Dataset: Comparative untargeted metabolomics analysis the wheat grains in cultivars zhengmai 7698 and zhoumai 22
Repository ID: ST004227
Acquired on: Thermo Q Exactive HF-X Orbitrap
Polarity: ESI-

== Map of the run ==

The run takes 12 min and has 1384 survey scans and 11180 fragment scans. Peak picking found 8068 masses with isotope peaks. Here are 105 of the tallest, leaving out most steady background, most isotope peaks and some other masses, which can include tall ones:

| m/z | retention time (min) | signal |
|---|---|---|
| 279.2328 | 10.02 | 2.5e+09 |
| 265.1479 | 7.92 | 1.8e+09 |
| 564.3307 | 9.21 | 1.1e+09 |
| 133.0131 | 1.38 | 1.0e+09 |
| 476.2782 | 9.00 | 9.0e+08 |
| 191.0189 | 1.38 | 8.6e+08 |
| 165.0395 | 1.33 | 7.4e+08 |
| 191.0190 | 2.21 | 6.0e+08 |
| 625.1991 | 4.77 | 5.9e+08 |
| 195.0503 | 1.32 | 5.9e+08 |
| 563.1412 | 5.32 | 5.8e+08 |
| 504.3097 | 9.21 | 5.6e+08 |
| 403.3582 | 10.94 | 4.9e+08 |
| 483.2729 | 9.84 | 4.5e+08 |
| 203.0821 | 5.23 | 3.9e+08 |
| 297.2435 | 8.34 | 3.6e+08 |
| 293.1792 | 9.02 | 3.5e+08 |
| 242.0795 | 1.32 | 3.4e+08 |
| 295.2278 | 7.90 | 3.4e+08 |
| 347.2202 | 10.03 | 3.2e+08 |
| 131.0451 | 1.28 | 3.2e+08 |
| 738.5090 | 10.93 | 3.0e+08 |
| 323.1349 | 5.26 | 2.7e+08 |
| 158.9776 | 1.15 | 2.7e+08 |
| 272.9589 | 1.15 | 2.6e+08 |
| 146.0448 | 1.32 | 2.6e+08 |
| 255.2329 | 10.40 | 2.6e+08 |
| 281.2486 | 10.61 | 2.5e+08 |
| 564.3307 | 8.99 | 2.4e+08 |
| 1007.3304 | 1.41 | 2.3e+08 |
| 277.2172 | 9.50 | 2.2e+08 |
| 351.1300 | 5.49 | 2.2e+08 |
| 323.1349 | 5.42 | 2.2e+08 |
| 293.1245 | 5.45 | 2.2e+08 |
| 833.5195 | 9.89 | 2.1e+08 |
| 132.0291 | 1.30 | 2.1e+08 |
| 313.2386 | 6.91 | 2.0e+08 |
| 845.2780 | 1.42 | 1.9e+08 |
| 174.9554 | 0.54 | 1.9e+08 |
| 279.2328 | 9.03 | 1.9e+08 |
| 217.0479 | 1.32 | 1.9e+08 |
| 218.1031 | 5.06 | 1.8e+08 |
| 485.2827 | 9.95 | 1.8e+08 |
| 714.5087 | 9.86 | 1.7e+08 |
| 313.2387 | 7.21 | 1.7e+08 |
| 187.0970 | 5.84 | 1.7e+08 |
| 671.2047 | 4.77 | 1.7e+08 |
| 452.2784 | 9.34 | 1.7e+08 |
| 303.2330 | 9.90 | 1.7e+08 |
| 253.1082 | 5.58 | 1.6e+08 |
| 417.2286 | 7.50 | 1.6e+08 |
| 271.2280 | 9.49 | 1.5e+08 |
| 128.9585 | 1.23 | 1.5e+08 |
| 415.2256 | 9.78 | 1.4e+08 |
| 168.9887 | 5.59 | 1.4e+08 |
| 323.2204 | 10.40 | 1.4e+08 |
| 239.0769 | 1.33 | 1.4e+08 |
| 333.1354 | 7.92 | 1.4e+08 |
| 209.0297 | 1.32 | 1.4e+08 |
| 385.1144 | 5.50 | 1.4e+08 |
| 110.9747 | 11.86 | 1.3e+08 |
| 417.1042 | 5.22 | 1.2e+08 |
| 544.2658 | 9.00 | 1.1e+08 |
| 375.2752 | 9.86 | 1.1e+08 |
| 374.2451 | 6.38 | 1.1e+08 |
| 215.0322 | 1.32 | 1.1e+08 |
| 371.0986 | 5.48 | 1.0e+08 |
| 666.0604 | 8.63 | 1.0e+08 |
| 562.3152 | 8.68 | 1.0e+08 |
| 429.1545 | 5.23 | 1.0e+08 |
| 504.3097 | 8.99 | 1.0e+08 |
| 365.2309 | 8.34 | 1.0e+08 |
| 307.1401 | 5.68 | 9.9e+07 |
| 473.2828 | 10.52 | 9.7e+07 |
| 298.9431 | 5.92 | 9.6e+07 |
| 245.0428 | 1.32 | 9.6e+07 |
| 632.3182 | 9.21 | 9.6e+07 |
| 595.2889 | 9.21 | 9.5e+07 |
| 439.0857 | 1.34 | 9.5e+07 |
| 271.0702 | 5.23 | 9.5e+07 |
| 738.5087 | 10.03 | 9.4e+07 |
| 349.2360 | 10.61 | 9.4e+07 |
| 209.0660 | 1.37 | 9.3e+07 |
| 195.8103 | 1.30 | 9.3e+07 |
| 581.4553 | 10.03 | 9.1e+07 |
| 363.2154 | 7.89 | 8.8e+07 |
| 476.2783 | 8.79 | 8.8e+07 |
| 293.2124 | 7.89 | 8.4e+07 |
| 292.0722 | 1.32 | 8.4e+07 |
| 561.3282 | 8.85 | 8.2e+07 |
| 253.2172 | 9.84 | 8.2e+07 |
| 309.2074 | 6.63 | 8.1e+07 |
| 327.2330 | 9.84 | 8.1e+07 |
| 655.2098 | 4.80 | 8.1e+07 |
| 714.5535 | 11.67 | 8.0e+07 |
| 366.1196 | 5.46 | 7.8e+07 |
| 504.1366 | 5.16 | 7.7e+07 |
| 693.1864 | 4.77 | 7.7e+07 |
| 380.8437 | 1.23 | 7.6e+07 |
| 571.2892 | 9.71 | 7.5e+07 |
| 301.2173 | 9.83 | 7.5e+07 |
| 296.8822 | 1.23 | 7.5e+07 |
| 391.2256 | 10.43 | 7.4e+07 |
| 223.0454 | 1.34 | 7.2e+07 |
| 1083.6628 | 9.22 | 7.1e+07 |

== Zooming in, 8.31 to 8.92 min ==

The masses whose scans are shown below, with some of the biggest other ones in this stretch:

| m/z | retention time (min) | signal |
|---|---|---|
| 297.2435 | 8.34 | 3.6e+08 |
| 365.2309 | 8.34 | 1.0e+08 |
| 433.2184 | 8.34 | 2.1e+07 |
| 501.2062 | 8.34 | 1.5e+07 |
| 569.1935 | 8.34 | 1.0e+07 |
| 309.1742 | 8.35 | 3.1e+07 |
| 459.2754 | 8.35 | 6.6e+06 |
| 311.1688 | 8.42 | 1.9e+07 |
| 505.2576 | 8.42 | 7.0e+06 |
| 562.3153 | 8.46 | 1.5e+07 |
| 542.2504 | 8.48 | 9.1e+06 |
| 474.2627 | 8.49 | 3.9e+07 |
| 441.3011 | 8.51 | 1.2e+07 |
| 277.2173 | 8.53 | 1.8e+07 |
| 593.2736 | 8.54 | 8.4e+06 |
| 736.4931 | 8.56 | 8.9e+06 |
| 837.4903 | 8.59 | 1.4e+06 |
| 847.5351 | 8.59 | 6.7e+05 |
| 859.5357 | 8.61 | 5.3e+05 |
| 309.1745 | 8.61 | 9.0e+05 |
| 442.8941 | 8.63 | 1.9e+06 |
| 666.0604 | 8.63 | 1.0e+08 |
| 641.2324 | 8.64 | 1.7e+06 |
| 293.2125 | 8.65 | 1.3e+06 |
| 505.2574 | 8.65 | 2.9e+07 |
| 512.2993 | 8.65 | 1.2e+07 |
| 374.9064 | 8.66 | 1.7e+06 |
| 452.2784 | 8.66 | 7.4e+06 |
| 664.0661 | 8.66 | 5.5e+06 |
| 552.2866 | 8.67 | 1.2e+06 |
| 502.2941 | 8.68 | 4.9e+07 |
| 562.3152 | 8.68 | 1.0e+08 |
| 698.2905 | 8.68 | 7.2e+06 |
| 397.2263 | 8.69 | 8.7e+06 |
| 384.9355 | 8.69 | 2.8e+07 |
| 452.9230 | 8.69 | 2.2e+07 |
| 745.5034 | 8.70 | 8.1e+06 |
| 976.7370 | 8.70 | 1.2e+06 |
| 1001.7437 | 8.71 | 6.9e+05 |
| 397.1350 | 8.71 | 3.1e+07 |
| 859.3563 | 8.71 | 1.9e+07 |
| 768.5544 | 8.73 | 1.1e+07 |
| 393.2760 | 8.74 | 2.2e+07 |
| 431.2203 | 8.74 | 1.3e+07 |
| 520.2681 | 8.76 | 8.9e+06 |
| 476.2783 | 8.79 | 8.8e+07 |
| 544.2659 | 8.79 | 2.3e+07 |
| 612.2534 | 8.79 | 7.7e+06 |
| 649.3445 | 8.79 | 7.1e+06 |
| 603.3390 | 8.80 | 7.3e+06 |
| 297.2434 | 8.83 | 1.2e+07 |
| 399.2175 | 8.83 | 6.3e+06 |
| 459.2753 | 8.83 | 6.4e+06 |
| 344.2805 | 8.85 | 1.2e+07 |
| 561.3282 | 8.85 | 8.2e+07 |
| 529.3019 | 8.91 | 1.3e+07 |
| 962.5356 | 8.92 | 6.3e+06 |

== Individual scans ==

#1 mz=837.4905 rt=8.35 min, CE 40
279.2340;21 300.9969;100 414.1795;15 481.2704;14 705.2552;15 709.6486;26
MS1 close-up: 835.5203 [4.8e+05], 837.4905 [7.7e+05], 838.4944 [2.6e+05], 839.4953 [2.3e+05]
Best ion formula, uncertain: C43H75NaO12P-.
Peak formulas, by exact mass: 481.2704 C26H42O6P-

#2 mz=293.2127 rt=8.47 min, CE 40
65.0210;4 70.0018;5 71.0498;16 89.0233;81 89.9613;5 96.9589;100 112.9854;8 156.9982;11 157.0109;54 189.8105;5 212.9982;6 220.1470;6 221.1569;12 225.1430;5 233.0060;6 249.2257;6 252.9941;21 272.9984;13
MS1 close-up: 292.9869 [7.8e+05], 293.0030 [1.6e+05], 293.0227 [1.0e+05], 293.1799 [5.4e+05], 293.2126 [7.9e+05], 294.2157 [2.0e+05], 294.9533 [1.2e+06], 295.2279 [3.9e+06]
Formula: undetermined. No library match. The spectrum may be mixed.

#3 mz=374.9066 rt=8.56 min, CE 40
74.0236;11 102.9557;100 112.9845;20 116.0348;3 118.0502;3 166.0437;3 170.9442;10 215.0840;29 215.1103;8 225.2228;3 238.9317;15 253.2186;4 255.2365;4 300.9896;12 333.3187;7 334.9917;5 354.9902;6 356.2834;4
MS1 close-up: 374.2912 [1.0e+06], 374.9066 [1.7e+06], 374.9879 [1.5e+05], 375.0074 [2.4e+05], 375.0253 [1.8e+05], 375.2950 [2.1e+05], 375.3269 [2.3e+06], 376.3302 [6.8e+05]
Reads as salt cluster ion (C5H5O10ClNa5-). A better scan would help confirm this. The spectrum may be mixed.

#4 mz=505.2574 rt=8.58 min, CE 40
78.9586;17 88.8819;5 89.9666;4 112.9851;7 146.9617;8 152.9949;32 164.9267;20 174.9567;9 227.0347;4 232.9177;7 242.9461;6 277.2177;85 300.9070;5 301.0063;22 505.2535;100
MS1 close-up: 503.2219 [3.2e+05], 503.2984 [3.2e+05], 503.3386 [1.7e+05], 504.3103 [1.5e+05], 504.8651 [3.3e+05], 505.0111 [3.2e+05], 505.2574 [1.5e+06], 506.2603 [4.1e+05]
Composition C24H42O9P-; not identified further.

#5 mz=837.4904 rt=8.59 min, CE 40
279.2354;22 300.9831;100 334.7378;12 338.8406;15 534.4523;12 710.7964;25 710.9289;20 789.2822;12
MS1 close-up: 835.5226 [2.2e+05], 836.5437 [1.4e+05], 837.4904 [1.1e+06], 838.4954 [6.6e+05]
Best ion formula, uncertain: C43H75NaO12P-. This ion alone may not settle the call.

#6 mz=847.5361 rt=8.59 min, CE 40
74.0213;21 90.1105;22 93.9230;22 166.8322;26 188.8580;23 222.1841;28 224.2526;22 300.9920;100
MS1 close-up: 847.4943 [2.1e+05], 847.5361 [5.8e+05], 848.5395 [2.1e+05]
Best ion formula, uncertain: C44H80O13P-. A better scan would help confirm this. Much of the strong signal is not assigned to this ion.

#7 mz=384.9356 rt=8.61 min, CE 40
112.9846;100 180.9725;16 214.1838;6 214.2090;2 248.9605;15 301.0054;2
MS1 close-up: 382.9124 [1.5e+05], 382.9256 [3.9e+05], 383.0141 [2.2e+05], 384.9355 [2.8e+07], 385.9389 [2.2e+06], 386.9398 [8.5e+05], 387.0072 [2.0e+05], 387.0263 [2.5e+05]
Reads as salt cluster ion (C6O6F9Na2-).

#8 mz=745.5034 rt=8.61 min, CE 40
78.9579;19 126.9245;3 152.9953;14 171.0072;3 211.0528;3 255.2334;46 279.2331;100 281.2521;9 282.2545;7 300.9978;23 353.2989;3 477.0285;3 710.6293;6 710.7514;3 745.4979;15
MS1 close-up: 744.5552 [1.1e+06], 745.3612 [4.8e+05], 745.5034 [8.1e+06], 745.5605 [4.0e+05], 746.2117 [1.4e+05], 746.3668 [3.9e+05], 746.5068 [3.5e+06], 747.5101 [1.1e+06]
Composition C40H74O10P-; not identified further.

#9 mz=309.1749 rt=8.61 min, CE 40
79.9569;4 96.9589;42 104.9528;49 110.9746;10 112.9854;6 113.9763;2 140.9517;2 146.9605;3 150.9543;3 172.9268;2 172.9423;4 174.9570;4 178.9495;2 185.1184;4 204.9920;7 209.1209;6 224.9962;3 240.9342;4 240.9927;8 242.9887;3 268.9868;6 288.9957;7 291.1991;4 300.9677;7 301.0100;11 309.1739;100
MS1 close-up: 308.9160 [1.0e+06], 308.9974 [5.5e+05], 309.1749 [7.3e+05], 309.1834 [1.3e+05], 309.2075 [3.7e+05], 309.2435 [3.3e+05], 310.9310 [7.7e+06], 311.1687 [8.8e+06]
Best ion formula, uncertain: C14H29O5S-. The spectrum may be mixed.

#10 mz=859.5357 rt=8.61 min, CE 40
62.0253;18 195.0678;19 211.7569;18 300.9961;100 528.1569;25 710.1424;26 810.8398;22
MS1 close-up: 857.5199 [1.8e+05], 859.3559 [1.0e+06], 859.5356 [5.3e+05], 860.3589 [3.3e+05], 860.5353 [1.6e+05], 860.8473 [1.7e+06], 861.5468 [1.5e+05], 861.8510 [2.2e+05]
Best ion formula, uncertain: C45H80O13P-. A better scan would help confirm this. The spectrum may be mixed.

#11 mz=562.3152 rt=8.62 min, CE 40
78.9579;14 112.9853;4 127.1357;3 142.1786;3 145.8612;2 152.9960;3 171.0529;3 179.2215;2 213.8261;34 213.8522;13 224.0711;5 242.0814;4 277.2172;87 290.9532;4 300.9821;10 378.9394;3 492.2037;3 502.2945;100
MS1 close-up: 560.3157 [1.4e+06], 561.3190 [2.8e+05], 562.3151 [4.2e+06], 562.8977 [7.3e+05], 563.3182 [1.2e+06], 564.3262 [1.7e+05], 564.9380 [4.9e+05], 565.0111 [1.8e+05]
Best ion formula, uncertain: C27H49NO9P-. A better scan would help confirm this.

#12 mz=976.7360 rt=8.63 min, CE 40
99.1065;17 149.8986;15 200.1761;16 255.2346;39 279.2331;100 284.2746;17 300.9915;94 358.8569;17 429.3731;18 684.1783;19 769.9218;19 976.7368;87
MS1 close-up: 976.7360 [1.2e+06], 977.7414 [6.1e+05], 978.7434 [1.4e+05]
Best ion formula, uncertain: C57H103NO9P-. A better scan would help confirm this.

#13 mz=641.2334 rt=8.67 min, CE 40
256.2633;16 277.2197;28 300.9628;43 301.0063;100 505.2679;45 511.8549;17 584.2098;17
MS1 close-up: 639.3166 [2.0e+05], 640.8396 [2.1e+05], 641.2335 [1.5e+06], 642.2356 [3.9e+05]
Candidate ion formulas, none certain: C24H41N4O14S- 0.39. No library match.

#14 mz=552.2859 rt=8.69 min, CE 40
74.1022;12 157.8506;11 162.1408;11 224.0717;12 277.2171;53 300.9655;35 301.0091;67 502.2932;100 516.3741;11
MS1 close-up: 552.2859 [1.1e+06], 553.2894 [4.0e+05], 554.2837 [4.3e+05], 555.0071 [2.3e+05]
Best ion formula, uncertain: C26H48ClNO7P-. A better scan would help confirm this.

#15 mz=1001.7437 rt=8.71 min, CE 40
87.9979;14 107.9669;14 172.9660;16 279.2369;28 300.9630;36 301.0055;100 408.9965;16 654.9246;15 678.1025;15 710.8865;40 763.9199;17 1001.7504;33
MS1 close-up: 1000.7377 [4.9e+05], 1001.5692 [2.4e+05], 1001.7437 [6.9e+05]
Best ion formula, uncertain: C59H103NO9P-. What was isolated is the M+1 isotope of that ion.

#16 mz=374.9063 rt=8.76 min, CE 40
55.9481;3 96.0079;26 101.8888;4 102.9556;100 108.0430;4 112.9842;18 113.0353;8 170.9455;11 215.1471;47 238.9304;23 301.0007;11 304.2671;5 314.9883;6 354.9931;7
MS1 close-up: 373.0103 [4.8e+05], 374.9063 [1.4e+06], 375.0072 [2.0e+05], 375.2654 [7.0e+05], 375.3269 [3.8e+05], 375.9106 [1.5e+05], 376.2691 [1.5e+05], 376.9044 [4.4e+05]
Reads as salt cluster ion (C5H5O10ClNa5-). A better scan would help confirm this.

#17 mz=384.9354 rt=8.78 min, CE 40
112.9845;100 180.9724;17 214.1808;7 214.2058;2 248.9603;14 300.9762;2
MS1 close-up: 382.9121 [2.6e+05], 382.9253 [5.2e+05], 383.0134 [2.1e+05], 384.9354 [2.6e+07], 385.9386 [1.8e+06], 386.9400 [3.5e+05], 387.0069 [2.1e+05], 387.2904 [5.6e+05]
Reads as salt cluster ion (C6O6F9Na2-).

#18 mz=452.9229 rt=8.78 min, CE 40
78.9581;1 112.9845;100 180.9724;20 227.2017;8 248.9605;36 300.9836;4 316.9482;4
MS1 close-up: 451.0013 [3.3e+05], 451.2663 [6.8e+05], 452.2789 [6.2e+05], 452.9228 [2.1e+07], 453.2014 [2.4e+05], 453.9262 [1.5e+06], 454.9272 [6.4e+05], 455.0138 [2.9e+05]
Reads as inorganic or metal-containing ion.

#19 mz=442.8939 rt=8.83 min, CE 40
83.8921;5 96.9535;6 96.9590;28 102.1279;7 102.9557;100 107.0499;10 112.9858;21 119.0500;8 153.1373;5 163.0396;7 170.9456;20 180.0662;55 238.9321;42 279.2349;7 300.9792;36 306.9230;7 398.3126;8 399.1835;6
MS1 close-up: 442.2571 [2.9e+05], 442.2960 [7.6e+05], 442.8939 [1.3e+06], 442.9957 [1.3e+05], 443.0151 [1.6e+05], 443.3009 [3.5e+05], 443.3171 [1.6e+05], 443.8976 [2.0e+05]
Reads as inorganic or metal-containing ion. The spectrum may be mixed.

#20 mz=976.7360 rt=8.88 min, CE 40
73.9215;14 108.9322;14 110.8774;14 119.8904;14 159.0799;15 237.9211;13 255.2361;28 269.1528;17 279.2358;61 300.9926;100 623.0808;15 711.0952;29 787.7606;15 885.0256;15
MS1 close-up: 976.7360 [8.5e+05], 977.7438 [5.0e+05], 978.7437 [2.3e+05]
Best ion formula, uncertain: C57H103NO9P-. A better scan would help confirm this.

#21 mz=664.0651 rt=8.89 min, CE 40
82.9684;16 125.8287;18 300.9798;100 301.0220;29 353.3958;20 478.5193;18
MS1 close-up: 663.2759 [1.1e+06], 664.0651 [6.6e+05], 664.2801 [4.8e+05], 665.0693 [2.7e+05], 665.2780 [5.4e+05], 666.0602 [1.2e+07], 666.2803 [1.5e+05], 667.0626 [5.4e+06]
Reads as inorganic or metal-containing ion.

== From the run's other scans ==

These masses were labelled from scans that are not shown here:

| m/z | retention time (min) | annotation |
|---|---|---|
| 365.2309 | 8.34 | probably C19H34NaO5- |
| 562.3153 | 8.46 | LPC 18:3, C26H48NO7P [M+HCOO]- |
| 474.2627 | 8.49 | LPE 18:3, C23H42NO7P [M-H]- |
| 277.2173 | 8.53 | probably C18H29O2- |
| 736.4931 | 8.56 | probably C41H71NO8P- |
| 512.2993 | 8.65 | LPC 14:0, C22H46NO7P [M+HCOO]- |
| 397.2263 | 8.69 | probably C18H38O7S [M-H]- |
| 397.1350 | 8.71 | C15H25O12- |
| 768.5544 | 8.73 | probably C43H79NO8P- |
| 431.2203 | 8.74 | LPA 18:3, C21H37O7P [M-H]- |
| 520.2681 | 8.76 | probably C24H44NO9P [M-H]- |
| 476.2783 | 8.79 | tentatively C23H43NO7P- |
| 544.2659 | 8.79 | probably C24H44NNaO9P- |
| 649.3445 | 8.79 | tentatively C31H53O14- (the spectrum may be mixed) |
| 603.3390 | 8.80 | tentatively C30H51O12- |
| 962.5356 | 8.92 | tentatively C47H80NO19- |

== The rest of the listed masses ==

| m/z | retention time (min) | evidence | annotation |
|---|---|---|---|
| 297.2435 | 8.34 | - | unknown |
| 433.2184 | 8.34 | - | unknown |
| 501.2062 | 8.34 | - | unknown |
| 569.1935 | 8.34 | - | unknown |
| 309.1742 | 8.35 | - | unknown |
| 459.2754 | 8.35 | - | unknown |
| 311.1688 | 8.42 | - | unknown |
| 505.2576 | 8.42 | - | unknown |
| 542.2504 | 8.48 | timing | probably [M-H+HCOONa]- of the molecule that gives 474.2627 (LPE 18:3) |
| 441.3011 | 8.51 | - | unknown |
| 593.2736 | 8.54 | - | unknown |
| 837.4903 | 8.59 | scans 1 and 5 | tentatively C43H75NaO12P- |
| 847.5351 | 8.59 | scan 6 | tentatively C44H80O13P- (the spectrum may be mixed) |
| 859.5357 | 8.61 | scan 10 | tentatively C45H80O13P- (the spectrum may be mixed) |
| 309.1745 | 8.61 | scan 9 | tentatively C14H29O5S- (the spectrum may be mixed) |
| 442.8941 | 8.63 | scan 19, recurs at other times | probably an inorganic or metal-containing ion (perhaps background, or a peak's tail) |
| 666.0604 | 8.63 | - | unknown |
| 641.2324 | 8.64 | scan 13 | unknown |
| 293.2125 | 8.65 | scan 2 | unknown |
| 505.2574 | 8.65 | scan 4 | probably C24H42O9P- |
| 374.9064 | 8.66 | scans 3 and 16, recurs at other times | probably a salt cluster ion (perhaps background, or a peak's tail) |
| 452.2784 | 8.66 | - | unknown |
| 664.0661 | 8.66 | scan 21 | probably an inorganic or metal-containing ion |
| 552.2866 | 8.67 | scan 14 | tentatively C26H48ClNO7P- |
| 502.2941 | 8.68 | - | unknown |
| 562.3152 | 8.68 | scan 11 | tentatively C27H49NO9P- |
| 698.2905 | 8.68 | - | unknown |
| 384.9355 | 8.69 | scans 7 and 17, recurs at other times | probably a salt cluster ion (perhaps background, or a peak's tail) |
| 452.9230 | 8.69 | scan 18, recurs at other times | probably an inorganic or metal-containing ion (perhaps background, or a peak's tail) |
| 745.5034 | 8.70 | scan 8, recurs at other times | probably C40H74O10P- (perhaps background, or a peak's tail) |
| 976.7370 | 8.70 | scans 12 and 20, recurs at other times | tentatively C57H103NO9P- (perhaps background, or a peak's tail) |
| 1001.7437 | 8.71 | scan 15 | perhaps an isotope peak of C59H103NO9P- |
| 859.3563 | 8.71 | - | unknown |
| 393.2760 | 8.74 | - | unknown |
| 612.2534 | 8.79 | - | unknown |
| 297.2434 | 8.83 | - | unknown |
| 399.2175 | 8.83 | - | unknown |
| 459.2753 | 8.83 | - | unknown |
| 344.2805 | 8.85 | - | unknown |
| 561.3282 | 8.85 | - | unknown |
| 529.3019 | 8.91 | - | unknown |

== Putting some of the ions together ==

- At 8.49 min, 2 masses probably come from one molecule, LPE 18:3 (C23H42NO7P): 474.2627 [M-H]- and 542.2504 [M-H+HCOONa]-.